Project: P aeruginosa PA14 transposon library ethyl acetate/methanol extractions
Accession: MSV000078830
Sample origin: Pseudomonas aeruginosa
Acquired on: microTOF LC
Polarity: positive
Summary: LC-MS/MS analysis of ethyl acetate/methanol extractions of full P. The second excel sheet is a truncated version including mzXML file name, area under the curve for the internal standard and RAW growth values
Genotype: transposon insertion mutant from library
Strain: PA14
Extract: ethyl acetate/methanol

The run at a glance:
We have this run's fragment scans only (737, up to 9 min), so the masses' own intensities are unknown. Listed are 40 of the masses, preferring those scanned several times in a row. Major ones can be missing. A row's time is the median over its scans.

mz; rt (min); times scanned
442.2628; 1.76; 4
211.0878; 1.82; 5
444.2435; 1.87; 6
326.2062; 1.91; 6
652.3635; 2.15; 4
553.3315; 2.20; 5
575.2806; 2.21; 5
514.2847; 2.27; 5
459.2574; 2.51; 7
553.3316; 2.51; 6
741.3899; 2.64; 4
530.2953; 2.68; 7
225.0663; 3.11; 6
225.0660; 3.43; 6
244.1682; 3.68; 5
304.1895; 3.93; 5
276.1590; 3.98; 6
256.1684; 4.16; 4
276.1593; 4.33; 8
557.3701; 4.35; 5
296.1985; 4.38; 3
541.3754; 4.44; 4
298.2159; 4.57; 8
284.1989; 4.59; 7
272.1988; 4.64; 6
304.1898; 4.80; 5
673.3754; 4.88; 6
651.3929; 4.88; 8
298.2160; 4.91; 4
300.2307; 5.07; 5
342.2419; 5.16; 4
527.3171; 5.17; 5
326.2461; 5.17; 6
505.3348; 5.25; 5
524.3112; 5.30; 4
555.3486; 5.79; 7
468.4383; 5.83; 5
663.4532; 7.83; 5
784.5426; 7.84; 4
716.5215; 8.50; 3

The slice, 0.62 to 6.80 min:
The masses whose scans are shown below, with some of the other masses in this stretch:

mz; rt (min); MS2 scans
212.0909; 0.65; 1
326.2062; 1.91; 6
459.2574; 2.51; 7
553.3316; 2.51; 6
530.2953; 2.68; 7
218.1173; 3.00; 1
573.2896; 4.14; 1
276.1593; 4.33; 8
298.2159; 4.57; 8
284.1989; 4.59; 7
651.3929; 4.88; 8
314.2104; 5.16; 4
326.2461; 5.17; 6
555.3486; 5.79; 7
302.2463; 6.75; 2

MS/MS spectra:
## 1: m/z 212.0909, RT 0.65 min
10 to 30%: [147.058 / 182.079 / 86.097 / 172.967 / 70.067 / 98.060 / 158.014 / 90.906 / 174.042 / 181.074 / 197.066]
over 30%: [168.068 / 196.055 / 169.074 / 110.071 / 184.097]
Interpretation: Best ion formula, uncertain: C13H11N2O+. What was isolated is the M+1 isotope of that ion.

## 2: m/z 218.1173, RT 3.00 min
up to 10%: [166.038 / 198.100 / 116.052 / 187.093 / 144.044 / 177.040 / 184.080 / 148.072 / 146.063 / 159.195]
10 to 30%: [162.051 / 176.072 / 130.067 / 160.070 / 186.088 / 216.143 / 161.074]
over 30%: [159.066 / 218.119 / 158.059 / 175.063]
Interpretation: Best ion formula, uncertain: C13H16NO2+. This scan alone may not settle the call.

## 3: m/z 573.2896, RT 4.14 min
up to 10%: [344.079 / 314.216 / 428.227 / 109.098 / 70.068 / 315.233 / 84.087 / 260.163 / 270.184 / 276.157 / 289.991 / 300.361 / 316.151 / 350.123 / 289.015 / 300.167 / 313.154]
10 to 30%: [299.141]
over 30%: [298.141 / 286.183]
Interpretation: Ion C32H42N2NaO6+, likely [2M+Na]+ of C16H21NO3; structure open. This ion alone may not settle the call.
Annotated peaks:
- 286.183 C18H24NO2+
- 315.233 C21H31O2+

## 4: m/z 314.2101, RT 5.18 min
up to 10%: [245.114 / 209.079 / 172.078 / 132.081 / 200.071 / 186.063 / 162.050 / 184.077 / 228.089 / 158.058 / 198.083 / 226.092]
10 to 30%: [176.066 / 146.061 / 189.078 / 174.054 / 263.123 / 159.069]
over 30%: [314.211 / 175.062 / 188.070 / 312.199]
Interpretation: Best ion formula, uncertain: C18H29NNaO2+.
Annotated peaks:
- 132.081 C9H10N+
- 146.061 C9H8NO+
- 174.054 C8H9NNaO2+
- 188.070 C9H11NNaO2+
- 314.211 C18H29NNaO2+ (precursor)

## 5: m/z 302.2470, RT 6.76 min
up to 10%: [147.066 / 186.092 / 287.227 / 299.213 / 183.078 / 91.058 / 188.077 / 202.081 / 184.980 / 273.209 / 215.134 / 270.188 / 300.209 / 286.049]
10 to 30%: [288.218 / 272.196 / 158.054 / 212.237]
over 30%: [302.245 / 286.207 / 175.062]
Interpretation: Best ion formula, uncertain: C20H32NO+. This scan alone may not settle the call. Some main peaks are unassigned, so the spectrum may be mixed.

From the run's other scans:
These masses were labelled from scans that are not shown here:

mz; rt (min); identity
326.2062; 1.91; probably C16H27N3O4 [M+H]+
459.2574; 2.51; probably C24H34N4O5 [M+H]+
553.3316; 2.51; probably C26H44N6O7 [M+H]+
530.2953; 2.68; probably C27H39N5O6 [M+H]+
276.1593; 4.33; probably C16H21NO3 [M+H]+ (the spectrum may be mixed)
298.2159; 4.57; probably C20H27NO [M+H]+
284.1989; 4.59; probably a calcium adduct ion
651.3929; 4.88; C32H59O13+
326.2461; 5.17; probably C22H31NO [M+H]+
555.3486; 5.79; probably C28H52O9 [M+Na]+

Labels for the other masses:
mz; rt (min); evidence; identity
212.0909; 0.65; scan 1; perhaps an isotope peak of C13H11N2O+
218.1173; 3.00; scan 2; tentatively C13H16NO2+
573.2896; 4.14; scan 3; probably C16H21NO3 [2M+Na]+
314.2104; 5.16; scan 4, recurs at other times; tentatively C18H29NNaO2+ (perhaps background, or a peak's tail)
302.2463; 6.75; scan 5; tentatively C20H32NO+ (the spectrum may be mixed)